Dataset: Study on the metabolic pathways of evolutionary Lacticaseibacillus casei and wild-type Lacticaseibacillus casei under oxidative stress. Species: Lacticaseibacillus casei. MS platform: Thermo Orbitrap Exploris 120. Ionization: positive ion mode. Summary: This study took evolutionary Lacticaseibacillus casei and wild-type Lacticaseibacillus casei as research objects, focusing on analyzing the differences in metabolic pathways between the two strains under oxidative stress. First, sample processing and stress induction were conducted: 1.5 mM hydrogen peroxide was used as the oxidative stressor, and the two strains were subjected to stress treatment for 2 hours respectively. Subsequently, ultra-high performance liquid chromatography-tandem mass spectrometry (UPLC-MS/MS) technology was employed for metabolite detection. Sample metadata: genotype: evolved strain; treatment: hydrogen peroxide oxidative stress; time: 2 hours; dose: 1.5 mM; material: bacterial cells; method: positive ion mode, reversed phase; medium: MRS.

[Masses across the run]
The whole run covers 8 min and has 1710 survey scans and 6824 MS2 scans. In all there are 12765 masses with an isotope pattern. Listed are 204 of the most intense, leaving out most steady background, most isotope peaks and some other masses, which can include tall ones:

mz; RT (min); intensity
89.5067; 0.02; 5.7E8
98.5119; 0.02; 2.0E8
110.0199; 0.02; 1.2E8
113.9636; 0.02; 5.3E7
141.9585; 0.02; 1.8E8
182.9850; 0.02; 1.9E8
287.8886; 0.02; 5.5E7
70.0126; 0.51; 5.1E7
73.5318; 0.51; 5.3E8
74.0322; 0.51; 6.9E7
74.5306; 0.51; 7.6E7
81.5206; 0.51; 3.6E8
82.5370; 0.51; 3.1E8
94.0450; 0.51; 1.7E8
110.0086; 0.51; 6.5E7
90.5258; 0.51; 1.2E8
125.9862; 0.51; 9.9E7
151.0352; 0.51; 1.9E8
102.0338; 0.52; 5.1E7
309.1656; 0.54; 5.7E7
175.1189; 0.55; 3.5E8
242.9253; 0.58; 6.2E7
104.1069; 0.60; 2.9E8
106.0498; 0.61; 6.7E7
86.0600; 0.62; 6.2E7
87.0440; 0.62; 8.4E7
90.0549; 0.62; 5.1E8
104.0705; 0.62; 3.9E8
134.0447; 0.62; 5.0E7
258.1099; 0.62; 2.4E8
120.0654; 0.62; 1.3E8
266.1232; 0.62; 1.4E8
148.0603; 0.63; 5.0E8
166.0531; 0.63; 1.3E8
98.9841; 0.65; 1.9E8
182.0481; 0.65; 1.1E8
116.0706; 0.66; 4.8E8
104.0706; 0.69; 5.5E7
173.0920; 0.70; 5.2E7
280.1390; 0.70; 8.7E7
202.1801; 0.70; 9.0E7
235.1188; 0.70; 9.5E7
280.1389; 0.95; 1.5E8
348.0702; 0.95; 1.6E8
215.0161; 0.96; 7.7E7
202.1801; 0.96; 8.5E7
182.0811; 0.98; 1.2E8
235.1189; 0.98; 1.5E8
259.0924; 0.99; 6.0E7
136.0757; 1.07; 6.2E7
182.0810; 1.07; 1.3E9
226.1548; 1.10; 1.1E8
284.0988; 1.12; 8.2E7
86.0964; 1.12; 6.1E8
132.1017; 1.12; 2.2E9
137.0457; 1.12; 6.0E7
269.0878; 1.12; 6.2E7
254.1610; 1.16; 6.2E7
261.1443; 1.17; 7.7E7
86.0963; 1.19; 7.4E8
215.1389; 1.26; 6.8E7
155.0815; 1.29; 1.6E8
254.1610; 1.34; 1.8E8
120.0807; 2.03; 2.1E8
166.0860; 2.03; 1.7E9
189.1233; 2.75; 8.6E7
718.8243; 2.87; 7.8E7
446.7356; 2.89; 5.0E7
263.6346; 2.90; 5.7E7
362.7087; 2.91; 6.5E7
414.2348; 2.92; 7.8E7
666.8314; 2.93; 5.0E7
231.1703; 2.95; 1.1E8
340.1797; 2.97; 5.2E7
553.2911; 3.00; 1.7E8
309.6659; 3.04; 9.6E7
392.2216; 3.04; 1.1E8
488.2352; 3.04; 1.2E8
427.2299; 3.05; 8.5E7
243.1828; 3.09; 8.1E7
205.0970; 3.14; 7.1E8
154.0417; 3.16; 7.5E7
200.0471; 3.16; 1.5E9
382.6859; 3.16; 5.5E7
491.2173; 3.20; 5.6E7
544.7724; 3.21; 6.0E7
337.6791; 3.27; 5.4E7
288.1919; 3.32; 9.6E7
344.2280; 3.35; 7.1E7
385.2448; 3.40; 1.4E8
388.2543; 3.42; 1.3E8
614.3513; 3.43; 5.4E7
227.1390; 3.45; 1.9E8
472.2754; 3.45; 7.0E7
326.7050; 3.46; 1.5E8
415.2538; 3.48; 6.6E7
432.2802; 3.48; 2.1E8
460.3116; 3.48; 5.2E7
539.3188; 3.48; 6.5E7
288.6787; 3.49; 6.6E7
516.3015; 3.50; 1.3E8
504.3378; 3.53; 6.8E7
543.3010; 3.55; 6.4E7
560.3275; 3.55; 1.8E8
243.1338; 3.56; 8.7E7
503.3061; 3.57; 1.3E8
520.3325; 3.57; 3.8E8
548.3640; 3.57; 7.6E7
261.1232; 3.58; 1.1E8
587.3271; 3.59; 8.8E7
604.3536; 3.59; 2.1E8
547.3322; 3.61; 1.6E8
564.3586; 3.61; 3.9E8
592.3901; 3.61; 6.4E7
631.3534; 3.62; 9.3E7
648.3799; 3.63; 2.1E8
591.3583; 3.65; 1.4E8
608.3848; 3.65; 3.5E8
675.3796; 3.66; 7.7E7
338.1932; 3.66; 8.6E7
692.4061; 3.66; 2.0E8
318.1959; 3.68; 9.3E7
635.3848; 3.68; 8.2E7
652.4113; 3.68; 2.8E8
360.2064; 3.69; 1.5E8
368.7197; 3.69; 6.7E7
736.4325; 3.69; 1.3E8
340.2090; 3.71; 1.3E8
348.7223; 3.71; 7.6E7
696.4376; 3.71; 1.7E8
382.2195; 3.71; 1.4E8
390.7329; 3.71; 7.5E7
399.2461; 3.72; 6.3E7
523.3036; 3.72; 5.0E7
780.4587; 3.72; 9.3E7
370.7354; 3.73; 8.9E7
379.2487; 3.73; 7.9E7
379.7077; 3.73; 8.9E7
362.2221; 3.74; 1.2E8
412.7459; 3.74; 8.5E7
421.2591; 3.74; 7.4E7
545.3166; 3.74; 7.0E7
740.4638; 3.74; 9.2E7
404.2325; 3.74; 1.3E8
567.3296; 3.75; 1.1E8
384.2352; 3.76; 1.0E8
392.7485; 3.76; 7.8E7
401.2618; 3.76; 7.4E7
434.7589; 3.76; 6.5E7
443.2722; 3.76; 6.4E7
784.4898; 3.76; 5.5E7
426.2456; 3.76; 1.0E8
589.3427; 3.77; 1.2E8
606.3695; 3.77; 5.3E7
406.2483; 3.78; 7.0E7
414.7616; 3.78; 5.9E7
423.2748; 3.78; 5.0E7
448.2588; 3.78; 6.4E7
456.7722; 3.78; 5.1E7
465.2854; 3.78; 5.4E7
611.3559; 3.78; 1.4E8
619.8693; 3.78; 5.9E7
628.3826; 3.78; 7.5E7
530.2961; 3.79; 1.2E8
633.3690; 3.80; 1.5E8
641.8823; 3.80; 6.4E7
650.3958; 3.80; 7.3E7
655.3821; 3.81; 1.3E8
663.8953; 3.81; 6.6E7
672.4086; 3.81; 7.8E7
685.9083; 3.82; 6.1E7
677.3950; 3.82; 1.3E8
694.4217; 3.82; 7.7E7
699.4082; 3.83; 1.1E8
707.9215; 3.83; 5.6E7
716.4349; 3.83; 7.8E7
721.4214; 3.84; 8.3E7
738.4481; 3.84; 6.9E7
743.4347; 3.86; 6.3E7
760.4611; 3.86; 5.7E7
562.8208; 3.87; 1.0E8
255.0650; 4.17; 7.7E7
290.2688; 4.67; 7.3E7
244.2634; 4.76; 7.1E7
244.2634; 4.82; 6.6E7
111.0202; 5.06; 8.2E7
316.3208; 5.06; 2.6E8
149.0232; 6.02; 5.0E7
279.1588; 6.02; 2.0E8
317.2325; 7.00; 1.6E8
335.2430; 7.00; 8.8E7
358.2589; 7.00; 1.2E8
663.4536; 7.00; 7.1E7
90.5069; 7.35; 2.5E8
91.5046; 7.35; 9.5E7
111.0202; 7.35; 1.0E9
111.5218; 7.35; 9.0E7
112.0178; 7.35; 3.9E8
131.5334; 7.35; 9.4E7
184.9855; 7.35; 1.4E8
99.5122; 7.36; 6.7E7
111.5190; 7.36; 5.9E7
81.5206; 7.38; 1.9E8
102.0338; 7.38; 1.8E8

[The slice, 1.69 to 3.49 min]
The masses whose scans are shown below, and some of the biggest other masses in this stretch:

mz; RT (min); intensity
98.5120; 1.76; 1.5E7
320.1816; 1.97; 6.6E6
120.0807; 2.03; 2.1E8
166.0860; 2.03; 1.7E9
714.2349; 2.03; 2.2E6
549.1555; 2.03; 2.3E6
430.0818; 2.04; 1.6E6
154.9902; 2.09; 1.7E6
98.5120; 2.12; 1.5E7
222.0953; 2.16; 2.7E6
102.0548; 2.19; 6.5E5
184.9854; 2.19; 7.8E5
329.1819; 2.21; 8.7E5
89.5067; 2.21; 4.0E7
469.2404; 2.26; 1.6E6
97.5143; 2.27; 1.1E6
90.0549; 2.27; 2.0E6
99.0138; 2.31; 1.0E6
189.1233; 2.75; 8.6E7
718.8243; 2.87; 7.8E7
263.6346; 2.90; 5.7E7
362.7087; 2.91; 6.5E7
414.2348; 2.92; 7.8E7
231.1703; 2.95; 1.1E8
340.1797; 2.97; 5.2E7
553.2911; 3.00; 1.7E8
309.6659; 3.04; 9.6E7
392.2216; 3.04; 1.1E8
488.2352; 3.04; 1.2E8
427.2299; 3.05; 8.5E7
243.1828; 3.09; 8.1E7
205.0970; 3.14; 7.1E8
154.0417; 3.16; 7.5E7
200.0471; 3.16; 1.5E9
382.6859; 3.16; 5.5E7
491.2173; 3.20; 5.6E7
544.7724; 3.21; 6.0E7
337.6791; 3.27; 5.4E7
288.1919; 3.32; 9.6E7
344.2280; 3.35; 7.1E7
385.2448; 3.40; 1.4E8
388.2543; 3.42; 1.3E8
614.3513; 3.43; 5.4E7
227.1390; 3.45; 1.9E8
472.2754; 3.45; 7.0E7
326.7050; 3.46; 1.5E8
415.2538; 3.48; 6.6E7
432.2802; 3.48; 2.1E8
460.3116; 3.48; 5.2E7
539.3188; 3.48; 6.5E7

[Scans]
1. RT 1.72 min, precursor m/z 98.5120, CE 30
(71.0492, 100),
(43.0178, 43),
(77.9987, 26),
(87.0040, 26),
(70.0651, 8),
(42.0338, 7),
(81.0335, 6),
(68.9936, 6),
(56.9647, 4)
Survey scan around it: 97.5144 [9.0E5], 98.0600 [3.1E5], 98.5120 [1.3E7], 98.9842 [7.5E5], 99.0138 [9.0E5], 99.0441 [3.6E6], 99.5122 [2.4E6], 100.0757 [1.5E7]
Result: No annotation.

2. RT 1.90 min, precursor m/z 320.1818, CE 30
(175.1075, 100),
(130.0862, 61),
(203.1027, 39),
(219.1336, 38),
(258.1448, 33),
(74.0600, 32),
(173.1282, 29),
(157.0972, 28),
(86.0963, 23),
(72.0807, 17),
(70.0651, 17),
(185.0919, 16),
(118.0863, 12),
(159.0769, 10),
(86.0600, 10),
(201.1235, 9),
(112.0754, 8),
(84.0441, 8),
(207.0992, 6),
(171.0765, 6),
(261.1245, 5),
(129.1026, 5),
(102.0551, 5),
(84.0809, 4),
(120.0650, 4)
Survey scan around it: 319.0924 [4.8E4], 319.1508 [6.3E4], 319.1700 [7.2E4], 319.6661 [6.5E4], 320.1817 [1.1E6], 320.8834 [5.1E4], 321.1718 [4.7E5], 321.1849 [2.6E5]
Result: [M+H]+ of C13H25N3O6; a weak lead is Thr-Thr-Val, CC(C)C(NC(=O)C(NC(=O)C(N)C(C)O)C(C)O)C(=O)O or something close to it.
Peak assignments: 70.0651: C4H8N+; 72.0807: C4H10N+; 74.0600: C3H8NO+; 84.0441: C4H6NO+; 84.0809: C5H10N+; 86.0600: C4H8NO+; 86.0963: C5H12N+; 102.0551: C4H8NO2+; 112.0754: C6H10NO+; 118.0863: C5H12NO2+; 120.0650: C4H10NO3+; 129.1026: C6H13N2O+; 130.0862: C6H12NO2+; 157.0972: C7H13N2O2+; 159.0769: C6H11N2O3+; 171.0765: C7H11N2O3+; 173.1282: C8H17N2O2+; 175.1075: C7H15N2O3+; 185.0919: C8H13N2O3+; 201.1235: C9H17N2O3+; 203.1027: C8H15N2O4+; 219.1336: C9H19N2O4+; 258.1448: C11H20N3O4+ (loss of C2H6O2)

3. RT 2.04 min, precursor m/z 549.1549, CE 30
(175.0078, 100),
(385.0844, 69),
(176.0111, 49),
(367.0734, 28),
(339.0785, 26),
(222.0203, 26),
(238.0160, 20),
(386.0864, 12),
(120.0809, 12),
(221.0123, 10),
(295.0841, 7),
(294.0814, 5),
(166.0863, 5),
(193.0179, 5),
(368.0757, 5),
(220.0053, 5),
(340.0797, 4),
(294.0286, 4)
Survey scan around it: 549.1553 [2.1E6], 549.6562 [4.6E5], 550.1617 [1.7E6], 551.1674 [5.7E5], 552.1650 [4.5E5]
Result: By mass alone: 166.0863 C9H12NO2+, 120.0809 C8H10N+.

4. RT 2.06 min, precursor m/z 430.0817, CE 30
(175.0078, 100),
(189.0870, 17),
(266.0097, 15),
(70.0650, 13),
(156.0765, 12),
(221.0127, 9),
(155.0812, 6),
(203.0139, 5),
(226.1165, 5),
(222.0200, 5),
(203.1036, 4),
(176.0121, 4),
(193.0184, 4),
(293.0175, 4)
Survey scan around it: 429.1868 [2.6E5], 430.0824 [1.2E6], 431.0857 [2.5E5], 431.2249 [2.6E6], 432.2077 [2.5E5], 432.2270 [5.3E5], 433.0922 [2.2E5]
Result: By mass alone: 156.0765 C6H10N3O2+, 155.0812 C7H11N2O2+, 70.0650 C4H8N+.

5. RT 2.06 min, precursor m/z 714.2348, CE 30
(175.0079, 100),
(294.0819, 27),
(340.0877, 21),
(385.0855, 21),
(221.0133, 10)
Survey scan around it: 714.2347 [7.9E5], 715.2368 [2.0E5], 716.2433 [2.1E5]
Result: Formula candidates: C30H40N3O17+, score 0.48.

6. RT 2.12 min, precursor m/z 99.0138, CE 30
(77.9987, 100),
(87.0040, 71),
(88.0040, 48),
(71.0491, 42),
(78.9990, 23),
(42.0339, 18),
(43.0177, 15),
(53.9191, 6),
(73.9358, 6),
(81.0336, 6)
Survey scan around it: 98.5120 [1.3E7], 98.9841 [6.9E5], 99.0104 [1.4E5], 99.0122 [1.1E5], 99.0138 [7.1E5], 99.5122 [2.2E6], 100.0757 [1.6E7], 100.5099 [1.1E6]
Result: No annotation. The spectrum may be mixed.

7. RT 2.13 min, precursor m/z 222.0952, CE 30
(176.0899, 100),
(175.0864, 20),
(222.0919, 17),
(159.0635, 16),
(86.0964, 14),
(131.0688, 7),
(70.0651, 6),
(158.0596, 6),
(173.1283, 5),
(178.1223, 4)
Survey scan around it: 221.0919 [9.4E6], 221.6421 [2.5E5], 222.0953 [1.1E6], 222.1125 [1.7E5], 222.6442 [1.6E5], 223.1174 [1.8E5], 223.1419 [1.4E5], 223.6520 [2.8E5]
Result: Composition C11H13N2O3+; not identified further. The selected precursor is its M+1 isotope peak.

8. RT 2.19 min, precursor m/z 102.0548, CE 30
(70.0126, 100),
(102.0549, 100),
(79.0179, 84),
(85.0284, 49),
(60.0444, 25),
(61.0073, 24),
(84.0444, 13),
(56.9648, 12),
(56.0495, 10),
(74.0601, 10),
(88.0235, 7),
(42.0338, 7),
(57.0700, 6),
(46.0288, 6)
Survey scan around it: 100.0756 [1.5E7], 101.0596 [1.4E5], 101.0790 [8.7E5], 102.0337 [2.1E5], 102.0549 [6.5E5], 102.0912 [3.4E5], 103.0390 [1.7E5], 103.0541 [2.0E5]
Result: Ion C4H8NO2+, likely [M+H]+ of C4H7NO2; structure open. The spectrum may be mixed.

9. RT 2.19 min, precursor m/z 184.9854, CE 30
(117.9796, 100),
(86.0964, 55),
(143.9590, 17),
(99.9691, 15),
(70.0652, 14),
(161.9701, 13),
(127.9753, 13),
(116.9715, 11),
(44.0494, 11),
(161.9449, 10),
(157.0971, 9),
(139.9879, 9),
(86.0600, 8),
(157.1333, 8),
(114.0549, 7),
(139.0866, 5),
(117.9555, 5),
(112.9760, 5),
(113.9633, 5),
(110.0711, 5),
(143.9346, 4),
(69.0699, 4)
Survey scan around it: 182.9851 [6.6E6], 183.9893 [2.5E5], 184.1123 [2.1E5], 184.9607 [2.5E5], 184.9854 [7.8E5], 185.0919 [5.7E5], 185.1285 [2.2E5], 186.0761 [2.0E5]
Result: Unknown. The spectrum may be mixed.

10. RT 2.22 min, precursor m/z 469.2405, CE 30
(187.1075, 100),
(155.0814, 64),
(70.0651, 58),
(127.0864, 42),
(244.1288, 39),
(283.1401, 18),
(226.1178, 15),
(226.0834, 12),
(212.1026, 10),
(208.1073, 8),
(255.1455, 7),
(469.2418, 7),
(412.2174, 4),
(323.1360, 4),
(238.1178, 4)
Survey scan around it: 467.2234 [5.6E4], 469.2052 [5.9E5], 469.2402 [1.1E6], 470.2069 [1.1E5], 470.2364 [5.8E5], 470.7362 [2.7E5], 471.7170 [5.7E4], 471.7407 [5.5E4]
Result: [M+H]+ of C20H32N6O7; a weak lead is CC(NC(=O)C1CCCN1C(=O)CNC(=O)C(C)NC(=O)C1CCCN1C(=O)CN)C(=O)O or something close to it.
Peak assignments: 70.0651: C4H8N+; 127.0864: C6H11N2O+; 155.0814: C7H11N2O2+; 187.1075: C8H15N2O3+; 208.1073: C10H14N3O2+; 212.1026: C9H14N3O3+; 226.0834: C11H14O5+•; 226.1178: C10H16N3O3+; 238.1178: C11H16N3O3+; 244.1288: C10H18N3O4+; 255.1455: C11H19N4O3+; 283.1401: C12H19N4O4+; 469.2418: C20H33N6O7+ precursor

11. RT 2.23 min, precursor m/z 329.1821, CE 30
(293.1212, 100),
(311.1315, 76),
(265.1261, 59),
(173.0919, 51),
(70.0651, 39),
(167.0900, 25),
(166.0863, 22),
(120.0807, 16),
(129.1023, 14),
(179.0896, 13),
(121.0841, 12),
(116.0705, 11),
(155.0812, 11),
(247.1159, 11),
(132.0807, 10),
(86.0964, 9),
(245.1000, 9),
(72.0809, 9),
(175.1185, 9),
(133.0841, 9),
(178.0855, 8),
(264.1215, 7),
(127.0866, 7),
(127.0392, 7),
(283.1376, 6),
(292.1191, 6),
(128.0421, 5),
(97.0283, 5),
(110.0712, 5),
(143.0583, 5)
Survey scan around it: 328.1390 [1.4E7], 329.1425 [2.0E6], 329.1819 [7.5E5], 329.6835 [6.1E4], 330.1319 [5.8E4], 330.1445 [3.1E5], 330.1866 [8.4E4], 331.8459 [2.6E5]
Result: Ion C14H25N4O5+, likely [M+H]+ of C14H24N4O5; structure open. The spectrum may be mixed.
Peak assignments: 70.0651: C4H8N+; 72.0809: C4H10N+; 86.0964: C5H12N+; 97.0283: C5H5O2+; 110.0712: C5H8N3+; 116.0705: C5H10NO2+; 120.0807: C8H10N+; 127.0392: C6H7O3+; 127.0866: C6H11N2O+; 129.1023: C6H13N2O+; 132.0807: C9H10N+; 155.0812: C7H11N2O2+; 166.0863: C9H12NO2+; 173.0919: C7H13N2O3+; 175.1185: C6H15N4O2+; 178.0855: C10H12NO2+

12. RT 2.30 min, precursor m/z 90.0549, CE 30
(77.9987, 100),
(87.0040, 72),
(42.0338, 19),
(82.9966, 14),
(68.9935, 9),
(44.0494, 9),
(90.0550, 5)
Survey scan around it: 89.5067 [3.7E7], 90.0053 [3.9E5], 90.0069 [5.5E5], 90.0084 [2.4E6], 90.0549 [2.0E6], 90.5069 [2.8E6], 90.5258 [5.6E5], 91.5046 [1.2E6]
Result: Composition C3H8NO2+; not identified further. Much of the strong signal is not assigned to this ion. The spectrum may be mixed.

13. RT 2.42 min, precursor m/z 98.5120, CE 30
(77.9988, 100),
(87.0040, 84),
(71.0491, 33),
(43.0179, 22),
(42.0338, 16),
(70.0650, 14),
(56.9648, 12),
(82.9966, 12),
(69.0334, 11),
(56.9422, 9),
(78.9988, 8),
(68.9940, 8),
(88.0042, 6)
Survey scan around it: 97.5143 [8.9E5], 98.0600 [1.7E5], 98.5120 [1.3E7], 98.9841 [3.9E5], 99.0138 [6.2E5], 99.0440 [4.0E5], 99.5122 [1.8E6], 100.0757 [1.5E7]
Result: Unassigned.

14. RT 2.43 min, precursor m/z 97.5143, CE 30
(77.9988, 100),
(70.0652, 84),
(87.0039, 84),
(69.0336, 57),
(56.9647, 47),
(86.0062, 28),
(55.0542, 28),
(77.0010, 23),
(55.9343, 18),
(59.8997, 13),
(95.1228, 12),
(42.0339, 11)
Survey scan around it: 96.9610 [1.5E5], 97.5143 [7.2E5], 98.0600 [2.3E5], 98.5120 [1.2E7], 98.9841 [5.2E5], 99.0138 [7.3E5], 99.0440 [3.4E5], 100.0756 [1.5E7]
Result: Not annotated. The spectrum may be mixed.

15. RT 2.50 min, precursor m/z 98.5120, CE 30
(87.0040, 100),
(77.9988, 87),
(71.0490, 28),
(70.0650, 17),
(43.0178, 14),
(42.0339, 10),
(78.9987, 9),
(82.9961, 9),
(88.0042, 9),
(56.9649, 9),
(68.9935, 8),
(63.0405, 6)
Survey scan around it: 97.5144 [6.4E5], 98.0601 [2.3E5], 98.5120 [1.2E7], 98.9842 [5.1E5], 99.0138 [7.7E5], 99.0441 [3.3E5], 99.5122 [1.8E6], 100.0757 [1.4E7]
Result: No confident match or formula.

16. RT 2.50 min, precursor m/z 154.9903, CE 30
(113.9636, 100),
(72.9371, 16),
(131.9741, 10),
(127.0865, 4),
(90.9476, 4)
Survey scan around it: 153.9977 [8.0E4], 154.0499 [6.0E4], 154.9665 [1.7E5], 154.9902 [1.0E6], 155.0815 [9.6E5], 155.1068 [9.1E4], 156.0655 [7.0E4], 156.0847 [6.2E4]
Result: Reads as inorganic or metal-containing ion. The spectrum may be mixed.

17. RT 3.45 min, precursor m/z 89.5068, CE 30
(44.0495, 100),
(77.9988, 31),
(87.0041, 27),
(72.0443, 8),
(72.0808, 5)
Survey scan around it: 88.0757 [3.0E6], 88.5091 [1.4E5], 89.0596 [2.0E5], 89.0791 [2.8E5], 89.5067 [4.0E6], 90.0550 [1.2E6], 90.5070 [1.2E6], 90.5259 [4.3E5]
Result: No confident match or formula.

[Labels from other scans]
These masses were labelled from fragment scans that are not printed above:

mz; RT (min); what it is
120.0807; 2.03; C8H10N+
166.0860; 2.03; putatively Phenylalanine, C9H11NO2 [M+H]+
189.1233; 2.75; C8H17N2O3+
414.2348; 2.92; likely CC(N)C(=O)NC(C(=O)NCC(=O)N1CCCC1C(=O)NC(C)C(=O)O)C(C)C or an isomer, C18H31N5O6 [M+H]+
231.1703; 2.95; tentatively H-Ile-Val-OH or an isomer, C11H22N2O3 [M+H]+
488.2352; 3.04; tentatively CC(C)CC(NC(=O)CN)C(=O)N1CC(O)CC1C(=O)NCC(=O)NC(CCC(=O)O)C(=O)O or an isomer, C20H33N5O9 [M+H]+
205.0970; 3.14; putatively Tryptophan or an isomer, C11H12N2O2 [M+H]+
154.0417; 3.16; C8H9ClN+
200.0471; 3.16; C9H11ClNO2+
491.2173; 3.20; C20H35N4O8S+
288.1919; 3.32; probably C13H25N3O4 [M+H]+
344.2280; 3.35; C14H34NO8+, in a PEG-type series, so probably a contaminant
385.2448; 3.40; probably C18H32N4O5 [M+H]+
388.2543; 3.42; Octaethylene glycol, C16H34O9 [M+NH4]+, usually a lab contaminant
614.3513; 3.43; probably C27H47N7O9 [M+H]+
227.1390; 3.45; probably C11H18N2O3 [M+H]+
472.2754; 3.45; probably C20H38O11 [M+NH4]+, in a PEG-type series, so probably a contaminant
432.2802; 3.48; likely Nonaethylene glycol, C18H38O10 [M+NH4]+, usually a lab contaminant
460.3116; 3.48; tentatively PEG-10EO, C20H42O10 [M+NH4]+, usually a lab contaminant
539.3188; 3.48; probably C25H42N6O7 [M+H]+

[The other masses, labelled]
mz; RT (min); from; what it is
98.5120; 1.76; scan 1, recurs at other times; unknown (perhaps background, or a peak's tail)
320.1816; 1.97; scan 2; tentatively Thr-Thr-Val or an isomer, C13H25N3O6 [M+H]+
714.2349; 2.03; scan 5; unknown
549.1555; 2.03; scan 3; unknown
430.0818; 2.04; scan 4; unknown
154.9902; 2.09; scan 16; probably an inorganic or metal-containing ion
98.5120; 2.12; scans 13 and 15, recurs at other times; unknown (perhaps background, or a peak's tail)
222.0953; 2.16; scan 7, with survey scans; probably an isotope peak of 221.0919
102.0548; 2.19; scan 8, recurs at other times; probably C4H7NO2 [M+H]+ (the spectrum may be mixed) (perhaps background, or a peak's tail)
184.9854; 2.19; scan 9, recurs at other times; unknown (perhaps background, or a peak's tail)
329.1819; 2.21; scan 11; probably C14H24N4O5 [M+H]+ (the spectrum may be mixed)
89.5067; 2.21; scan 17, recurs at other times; unknown (perhaps background, or a peak's tail)
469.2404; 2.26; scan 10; tentatively CC(NC(=O)C1CCCN1C(=O)CNC(=O)C(C)NC(=O)C1CCCN1C(=O)CN)C(=O)O or an isomer, C20H32N6O7 [M+H]+
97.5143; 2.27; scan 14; unknown
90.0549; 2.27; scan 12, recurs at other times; probably C3H8NO2+ (the spectrum may be mixed) (perhaps background, or a peak's tail)
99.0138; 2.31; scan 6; unknown
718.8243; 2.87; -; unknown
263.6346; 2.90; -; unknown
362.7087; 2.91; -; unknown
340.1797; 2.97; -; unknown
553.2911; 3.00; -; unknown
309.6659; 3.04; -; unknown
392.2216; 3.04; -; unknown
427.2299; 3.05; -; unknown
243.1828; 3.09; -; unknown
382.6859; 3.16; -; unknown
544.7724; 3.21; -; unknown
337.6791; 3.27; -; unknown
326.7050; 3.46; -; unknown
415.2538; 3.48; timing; probably [M+H]+ of the molecule that gives 432.2802 (likely Nonaethylene glycol), usually a lab contaminant

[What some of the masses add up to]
- At 3.48 min, 2 masses probably come from one molecule, likely Nonaethylene glycol (C18H38O10), usually a lab contaminant: 432.2802 [M+NH4]+ and 415.2538 [M+H]+.